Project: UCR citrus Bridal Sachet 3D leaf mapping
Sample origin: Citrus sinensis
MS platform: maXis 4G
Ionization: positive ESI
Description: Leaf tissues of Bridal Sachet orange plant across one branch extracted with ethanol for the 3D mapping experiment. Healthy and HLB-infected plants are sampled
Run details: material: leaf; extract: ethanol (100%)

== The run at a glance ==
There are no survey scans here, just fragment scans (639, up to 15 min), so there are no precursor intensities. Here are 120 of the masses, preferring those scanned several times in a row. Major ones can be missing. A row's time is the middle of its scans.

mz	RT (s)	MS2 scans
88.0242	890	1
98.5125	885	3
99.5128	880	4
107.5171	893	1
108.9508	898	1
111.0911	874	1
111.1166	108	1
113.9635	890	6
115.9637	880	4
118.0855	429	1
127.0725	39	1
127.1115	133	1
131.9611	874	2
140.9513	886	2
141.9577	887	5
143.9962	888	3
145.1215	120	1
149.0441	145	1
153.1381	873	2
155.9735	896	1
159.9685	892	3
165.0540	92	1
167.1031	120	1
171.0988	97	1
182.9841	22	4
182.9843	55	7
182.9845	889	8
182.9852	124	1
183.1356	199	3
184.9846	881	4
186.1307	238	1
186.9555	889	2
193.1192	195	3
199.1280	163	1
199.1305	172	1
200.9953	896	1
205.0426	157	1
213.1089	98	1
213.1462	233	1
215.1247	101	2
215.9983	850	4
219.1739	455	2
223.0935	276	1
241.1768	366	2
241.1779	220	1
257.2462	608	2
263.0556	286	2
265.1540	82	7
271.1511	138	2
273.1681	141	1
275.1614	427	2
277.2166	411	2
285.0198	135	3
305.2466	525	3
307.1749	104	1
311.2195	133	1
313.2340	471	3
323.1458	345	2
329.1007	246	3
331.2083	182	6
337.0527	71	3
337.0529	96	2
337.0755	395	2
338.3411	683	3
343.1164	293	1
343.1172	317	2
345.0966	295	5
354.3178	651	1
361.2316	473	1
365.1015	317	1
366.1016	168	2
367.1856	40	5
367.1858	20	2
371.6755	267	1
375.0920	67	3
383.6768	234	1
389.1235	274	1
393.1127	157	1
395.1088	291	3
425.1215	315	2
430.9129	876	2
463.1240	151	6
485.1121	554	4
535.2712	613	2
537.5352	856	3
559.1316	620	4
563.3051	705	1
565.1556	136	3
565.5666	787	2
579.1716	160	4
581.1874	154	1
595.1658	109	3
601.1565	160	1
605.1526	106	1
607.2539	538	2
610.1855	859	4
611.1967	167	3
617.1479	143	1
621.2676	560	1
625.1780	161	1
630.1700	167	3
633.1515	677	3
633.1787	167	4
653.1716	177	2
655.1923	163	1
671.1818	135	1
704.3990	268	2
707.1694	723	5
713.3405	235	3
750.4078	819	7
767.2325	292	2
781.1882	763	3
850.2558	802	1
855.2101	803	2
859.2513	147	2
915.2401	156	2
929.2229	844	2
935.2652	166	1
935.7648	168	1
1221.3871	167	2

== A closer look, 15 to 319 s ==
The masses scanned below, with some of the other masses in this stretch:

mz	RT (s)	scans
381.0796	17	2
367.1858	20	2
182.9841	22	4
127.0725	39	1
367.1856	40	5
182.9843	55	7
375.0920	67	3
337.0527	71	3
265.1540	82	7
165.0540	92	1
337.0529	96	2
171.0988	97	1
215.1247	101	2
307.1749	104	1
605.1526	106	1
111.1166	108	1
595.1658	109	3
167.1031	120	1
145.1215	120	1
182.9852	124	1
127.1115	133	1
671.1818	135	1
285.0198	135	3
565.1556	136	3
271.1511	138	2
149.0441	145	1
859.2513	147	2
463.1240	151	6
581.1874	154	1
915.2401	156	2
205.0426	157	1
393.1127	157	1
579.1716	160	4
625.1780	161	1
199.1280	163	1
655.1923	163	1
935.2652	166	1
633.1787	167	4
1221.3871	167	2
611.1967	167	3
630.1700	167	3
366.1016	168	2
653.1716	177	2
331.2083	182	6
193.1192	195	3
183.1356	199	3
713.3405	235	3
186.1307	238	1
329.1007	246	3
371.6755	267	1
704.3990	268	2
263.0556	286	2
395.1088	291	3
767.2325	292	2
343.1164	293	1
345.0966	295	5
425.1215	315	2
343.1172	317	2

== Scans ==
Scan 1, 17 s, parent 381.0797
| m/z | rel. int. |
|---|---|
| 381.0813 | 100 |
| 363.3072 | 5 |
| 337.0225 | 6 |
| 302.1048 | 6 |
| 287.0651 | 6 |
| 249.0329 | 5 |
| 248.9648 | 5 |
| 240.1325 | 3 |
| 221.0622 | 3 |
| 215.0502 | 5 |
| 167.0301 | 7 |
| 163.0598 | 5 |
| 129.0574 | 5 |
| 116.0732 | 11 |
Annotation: Tentative composition C12H22KO11+. This ion alone may not settle the call.

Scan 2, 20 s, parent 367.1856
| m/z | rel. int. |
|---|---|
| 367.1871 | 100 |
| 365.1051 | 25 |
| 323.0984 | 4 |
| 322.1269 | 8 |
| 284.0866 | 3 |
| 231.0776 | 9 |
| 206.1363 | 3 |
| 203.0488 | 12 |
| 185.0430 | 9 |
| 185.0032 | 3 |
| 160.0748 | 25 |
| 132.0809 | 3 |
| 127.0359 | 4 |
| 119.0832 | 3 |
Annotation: The ion is C18H27N2O6+. A better scan would help confirm this.

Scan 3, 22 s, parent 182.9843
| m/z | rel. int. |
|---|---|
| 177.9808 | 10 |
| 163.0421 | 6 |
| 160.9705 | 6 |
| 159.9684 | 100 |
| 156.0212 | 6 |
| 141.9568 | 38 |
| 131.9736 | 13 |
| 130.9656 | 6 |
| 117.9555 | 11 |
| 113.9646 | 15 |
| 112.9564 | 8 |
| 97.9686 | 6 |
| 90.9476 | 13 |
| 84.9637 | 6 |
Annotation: Reads as inorganic or metal-containing ion.

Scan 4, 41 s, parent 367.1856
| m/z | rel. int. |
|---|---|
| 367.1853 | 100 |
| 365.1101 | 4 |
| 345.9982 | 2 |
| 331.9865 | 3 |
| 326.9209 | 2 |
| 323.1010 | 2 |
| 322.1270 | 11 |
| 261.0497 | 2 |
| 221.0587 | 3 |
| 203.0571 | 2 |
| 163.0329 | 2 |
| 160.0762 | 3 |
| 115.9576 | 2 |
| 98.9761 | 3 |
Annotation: The ion is C18H27N2O6+. A better scan would help confirm this.

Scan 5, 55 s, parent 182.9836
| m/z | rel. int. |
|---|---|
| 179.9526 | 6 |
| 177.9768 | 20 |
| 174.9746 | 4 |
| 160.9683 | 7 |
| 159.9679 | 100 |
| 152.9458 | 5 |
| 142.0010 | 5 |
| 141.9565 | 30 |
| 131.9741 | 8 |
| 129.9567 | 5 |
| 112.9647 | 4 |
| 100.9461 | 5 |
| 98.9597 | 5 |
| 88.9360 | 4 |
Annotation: Reads as inorganic or metal-containing ion.

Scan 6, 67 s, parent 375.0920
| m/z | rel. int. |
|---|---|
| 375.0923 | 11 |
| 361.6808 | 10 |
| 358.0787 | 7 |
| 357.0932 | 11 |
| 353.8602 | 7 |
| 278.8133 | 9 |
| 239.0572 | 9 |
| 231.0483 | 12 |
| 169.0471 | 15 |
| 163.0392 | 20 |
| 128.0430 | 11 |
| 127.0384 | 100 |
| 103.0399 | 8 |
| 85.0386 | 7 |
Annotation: C15H19O11+; most likely C15H18O11 as [M+H]+. No structure assigned. A better scan would help confirm this.
Ranked candidates for C15H18O11 [M+H]+:
- Cc1occc(=O)c1OC1OC(COC(=O)CC(=O)O)C(O)C(O)C1O (in silico), p=0.11
- not listed, p=0.89
Annotated peaks:
- 103.0399 = C4H7O3+
- 127.0384 = C6H7O3+
- 163.0392 = C9H7O3+
- 231.0483 = C9H11O7+
- 375.0923 = C15H19O11+ precursor

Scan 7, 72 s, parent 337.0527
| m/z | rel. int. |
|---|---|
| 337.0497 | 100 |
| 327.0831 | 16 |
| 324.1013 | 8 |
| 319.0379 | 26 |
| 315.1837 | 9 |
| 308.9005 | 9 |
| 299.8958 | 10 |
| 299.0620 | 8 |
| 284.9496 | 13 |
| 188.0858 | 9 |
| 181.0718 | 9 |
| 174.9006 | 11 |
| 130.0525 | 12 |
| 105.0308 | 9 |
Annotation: The ion is C13H14NaO9+. This ion alone may not settle the call.

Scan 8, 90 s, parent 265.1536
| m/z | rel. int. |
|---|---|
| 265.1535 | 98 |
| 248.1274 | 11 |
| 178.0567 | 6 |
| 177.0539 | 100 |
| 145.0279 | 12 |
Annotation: Level 2: Feruloylputrescine | C14H20N2O3 | [M+H]+ | c1(C=CC(=O)NCCCCN)ccc(O)c(OC)c1. Class: Cinnamic acids and derivatives.
Annotated peaks:
- 145.0279 = C9H5O2+
- 177.0539 = C10H9O3+ feruloyl acylium
- 248.1274 = C14H18NO3+ (loss of NH3)
- 265.1535 = C14H21N2O3+ precursor

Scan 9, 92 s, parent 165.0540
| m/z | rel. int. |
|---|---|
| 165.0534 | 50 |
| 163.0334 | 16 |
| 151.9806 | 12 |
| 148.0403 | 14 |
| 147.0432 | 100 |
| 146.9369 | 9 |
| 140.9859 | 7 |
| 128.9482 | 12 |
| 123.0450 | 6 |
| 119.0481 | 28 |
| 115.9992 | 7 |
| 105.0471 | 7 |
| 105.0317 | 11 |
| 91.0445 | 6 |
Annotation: The ion is C9H9O3+. A better scan would help confirm this.
Annotated peaks:
- 105.0317 = C7H5O+ (loss of C2H4O2)
- 119.0481 = C8H7O+ (loss of CH2O2)
- 123.0450 = C7H7O2+ (loss of C2H2O)
- 147.0432 = C9H7O2+ (loss of H2O)
- 165.0534 = C9H9O3+ precursor

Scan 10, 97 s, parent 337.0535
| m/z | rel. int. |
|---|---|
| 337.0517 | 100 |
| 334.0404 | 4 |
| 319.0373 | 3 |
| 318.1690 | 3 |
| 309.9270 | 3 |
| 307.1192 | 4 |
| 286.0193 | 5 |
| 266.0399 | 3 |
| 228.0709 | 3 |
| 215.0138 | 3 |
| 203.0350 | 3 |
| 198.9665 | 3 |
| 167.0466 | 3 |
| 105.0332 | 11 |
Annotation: The ion is C13H14NaO9+. This ion alone may not settle the call.

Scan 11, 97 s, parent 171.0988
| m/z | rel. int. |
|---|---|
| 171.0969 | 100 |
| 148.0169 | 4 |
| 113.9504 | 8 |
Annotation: Tentative composition C7H16NaO3+. This ion alone may not settle the call.

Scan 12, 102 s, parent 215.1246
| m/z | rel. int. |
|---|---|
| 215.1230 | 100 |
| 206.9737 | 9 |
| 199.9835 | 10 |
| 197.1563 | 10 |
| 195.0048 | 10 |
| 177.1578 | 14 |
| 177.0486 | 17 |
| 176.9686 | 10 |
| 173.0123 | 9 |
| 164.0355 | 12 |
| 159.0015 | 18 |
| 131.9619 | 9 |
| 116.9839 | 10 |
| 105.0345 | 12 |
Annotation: The ion is C9H20NaO4+. This ion alone may not settle the call.

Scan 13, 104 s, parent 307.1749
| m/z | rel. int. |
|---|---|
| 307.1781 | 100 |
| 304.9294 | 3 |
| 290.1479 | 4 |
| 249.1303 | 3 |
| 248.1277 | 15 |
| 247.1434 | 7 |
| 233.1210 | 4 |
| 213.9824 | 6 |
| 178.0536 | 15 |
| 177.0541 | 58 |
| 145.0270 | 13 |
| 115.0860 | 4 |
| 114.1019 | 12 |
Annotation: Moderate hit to Feruloyl agmatine, COc1cc(C=CC(=O)NCCCCN=C(N)N)ccc1O; C15H22N4O3 as [M+H]+. The formula is firmer than the structure. (Cinnamic acids and derivatives).
Annotated peaks:
- 114.1019 = C5H12N3+
- 115.0860 = C5H11N2O+
- 145.0270 = C9H5O2+
- 177.0541 = C10H9O3+
- 247.1434 = C14H19N2O2+ (loss of CH4N2O)
- 248.1277 = C14H18NO3+ (loss of CH5N3)
- 290.1479 = C15H20N3O3+ (loss of NH3)
- 307.1781 = C15H23N4O3+ precursor

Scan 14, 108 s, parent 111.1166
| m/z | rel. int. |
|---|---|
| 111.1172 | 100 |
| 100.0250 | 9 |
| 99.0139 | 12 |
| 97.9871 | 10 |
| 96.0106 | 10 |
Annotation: Tentative composition C8H15+. A better scan would help confirm this.

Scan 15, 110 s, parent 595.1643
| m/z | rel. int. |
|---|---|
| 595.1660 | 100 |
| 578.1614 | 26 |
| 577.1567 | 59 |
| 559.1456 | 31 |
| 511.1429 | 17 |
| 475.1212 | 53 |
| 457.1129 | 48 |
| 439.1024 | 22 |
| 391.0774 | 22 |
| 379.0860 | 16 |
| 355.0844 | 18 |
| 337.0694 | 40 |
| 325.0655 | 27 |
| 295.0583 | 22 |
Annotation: Level 3: C27H30O15 | [M+H]+ | Vicenin 2 or isomer | O=c1cc(-c2ccc(O)cc2)oc2c(C3OC(CO)C(O)C(O)C3O)c(O)c(C3OC(CO)C(O)C(O)C3O)c(O)c12. Compound class: Phenylpropanoids and polyketides > Flavonoids.
Annotated peaks:
- 295.0583 = C17H11O5+
- 337.0694 = C19H13O6+
- 355.0844 = C12H19O12+
- 379.0860 = C14H19O12+
- 439.1024 = C16H23O14+
- 475.1212 = C23H23O11+
- 559.1456 = C27H27O13+ (loss of 2 H2O)
- 577.1567 = C27H29O14+ (loss of H2O)
- 595.1660 = C27H31O15+ precursor

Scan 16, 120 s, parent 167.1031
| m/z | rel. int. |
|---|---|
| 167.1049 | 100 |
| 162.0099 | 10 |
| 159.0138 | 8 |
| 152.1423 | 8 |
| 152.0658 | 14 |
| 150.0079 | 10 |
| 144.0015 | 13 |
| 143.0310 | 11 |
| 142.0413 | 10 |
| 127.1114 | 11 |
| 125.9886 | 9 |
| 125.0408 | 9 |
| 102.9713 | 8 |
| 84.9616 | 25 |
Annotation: Tentative composition C6H11N6+. A better scan would help confirm this.

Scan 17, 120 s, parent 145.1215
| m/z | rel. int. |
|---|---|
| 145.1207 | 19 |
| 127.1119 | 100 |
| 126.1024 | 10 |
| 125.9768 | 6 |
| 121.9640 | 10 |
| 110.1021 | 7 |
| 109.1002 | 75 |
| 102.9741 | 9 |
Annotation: C8H17O2+; most likely C8H16O2 as [M+H]+. No structure assigned.
Ranked candidates for C8H16O2 [M+H]+:
- Tetrahydro-2,5-dimethyl-2H-pyranmethanol, CC1CCC(C)(CO)OC1, p=0.13
- not listed, p=0.87
Annotated peaks:
- 109.1002 = C8H13+ (loss of 2 H2O)
- 127.1119 = C8H15O+ (loss of H2O)
- 145.1207 = C8H17O2+ precursor

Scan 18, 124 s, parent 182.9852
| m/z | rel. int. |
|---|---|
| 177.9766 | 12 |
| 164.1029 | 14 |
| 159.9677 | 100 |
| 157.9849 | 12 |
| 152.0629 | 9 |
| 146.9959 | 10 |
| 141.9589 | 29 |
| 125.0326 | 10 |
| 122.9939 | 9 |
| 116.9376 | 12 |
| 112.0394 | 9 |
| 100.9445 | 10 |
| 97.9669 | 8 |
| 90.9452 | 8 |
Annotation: Reads as inorganic or metal-containing ion.

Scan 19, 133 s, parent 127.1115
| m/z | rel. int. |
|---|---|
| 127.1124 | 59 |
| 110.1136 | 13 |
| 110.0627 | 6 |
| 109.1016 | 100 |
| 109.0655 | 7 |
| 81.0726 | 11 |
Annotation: C8H15O+; most likely C8H14O as [M+H]+. No structure assigned.
Ranked candidates for C8H14O [M+H]+:
- 3-methyl-4-methylidenecyclohexan-1-ol, C=C1CCC(O)CC1C, p=0.10
- 5-methyl-2-methylidenecyclohexan-1-ol, C=C1CCC(C)CC1O, p=0.05
- 2,6-dimethylcyclohexen-1-ol, CC1=C(O)C(C)CCC1, p=0.04
- 2,4,4-trimethylcyclopentan-1-one, CC1CC(C)(C)CC1=O, p=0.03
- not listed, p=0.78
Annotated peaks:
- 109.1016 = C8H13+ (loss of H2O)
- 127.1124 = C8H15O+ precursor

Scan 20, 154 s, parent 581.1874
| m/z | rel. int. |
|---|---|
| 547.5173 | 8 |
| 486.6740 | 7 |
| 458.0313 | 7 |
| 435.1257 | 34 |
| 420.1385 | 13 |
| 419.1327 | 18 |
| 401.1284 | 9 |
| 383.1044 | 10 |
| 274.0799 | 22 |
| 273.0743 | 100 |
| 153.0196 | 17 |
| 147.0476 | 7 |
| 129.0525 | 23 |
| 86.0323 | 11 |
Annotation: The ion is C27H33O14+. Likely class: Flavonoids.
Annotated peaks:
- 273.0743 = C15H13O5+
- 401.1284 = C14H25O13+
- 419.1327 = C21H23O9+
- 435.1257 = C21H23O10+

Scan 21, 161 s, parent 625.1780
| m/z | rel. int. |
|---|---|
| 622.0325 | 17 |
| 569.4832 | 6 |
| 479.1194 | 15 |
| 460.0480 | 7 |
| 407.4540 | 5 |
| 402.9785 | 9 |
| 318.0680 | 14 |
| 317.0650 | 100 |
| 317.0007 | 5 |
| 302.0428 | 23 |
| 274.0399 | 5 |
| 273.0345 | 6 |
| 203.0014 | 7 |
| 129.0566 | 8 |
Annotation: The ion is C28H33O16+. Likely class: Flavonoids.
Annotated peaks:
- 317.0650 = C16H13O7+
- 402.9785 = C13H7O15+
- 479.1194 = C22H23O12+

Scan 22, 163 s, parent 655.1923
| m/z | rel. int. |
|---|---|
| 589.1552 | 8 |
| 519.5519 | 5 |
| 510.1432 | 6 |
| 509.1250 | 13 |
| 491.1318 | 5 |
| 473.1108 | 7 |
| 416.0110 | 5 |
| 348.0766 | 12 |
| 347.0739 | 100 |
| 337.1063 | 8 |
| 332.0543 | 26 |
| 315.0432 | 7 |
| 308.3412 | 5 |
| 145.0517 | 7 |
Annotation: The ion is C29H35O17+. Likely class: Flavonoids.
Annotated peaks:
- 337.1063 = C20H17O5+
- 347.0739 = C17H15O8+
- 473.1108 = C16H25O16+
- 491.1318 = C27H23O9+
- 509.1250 = C23H25O13+
- 589.1552 = C28H29O14+

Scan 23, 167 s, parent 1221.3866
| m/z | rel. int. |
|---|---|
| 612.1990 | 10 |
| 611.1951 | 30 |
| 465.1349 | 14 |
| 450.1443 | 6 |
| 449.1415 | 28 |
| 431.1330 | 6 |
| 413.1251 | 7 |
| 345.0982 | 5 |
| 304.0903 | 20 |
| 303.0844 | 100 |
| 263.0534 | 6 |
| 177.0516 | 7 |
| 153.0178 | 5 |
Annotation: The ion is C56H69O30+. Likely class: Flavonoids.
Annotated peaks:
- 153.0178 = C7H5O4+
- 263.0534 = C13H11O6+
- 303.0844 = C16H15O6+
- 431.1330 = C22H23O9+
- 449.1415 = C22H25O10+

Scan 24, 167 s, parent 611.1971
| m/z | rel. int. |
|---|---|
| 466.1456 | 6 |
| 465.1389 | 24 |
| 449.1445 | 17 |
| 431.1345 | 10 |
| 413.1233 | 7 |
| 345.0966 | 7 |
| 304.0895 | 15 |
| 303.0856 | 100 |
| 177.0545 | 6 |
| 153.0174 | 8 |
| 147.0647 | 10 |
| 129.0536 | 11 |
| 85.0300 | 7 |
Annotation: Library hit: Hesperidin; C28H34O15; [M+H]+; OC1C(O)C(C)OC(OCC2OC(Oc3cc(O)c4c(c3)OC(c3ccc(OC)c(O)c3)CC4=O)C(O)C(O)C2O)C1O. Alternative with the same formula: Neohesperidin (COc1ccc(C2CC(=O)c3c(O)cc(OC4OC(CO)C(O)C(O)C4OC4OC(C)C(O)C(O)C4O)cc3O2)cc1O). (Phenylpropanoids and polyketides / Flavonoids).
Annotated peaks:
- 129.0536 = C6H9O3+
- 147.0647 = C6H11O4+
- 153.0174 = C7H5O4+
- 177.0545 = C10H9O3+
- 303.0856 = C16H15O6+
- 345.0966 = C18H17O7+
- 413.1233 = C22H21O8+
- 431.1345 = C22H23O9+
- 449.1445 = C22H25O10+
- 465.1389 = C22H25O11+

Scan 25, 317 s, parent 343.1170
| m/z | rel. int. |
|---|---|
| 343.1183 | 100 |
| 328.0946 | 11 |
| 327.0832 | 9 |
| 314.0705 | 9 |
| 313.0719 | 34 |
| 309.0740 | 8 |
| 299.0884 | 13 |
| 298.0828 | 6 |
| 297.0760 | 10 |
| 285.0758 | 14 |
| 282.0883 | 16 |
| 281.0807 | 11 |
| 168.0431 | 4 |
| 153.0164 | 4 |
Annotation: The ion is C19H19O6+. Likely class: Flavonoids.
Annotated peaks:
- 153.0164 = C7H5O4+
- 281.0807 = C17H13O4+ (loss of C2H6O2)
- 285.0758 = C16H13O5+ (loss of C3H6O)
- 297.0760 = C17H13O5+ (loss of C2H6O)
- 299.0884 = C17H15O5+ (loss of C2H4O)
- 309.0740 = C18H13O5+
- 313.0719 = C17H13O6+ (loss of C2H6)
- 327.0832 = C18H15O6+ (loss of CH4)
- 343.1183 = C19H19O6+ precursor

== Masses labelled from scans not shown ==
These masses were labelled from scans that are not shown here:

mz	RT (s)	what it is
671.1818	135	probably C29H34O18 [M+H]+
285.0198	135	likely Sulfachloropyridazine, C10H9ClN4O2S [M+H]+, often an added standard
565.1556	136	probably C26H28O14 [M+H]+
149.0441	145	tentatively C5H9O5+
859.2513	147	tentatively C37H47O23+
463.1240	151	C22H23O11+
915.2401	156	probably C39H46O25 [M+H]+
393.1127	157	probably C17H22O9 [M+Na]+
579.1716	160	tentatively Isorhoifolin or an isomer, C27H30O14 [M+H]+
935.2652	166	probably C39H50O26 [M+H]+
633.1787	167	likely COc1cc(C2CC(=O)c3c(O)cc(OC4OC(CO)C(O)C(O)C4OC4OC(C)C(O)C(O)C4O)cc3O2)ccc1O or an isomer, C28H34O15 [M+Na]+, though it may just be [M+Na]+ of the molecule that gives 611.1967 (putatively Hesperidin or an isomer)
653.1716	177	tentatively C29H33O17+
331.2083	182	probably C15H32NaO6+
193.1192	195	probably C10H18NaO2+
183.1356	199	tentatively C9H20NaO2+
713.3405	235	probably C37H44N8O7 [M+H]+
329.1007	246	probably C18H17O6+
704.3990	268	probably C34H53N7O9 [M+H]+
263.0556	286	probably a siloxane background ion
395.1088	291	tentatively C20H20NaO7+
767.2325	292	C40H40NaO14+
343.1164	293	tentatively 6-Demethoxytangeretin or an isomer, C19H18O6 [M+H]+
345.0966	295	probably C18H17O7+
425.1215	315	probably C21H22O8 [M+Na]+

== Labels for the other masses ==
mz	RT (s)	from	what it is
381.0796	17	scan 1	tentatively C12H22KO11+
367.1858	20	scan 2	probably C18H27N2O6+
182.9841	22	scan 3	probably an inorganic or metal-containing ion
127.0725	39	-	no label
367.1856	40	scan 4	probably C18H27N2O6+
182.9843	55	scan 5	probably an inorganic or metal-containing ion
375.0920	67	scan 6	probably C15H18O11 [M+H]+
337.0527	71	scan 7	probably C13H14NaO9+
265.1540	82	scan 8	putatively Feruloylputrescine, C14H20N2O3 [M+H]+
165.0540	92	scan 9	probably C9H9O3+
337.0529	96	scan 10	probably C13H14NaO9+
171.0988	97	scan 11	tentatively C7H16NaO3+
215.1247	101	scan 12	probably C9H20NaO4+
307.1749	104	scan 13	tentatively Feruloyl agmatine or an isomer, C15H22N4O3 [M+H]+
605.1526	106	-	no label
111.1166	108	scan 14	tentatively C8H15+
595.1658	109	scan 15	tentatively Vicenin 2 or an isomer, C27H30O15 [M+H]+
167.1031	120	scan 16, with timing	tentatively C6H11N6+, though it may just be [M+Na]+ of the molecule that gives 145.1215 (C8H16O2)
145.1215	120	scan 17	probably C8H16O2 [M+H]+
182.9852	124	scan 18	probably an inorganic or metal-containing ion
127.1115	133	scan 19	probably C8H14O [M+H]+
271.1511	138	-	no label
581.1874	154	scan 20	C27H33O14+
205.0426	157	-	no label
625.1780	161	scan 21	C28H33O16+
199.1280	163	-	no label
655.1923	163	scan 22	C29H35O17+
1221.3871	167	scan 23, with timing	probably [2M+H]+ of the molecule that gives 611.1967 (putatively Hesperidin or an isomer)
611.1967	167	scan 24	putatively Hesperidin or an isomer, C28H34O15 [M+H]+
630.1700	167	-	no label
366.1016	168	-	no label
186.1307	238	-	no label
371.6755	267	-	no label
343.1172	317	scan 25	C19H19O6+

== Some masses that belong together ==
- At 167 s, 2 masses probably come from one molecule, putatively Hesperidin or an isomer (C28H34O15): 611.1967 [M+H]+ and 1221.3871 [2M+H]+.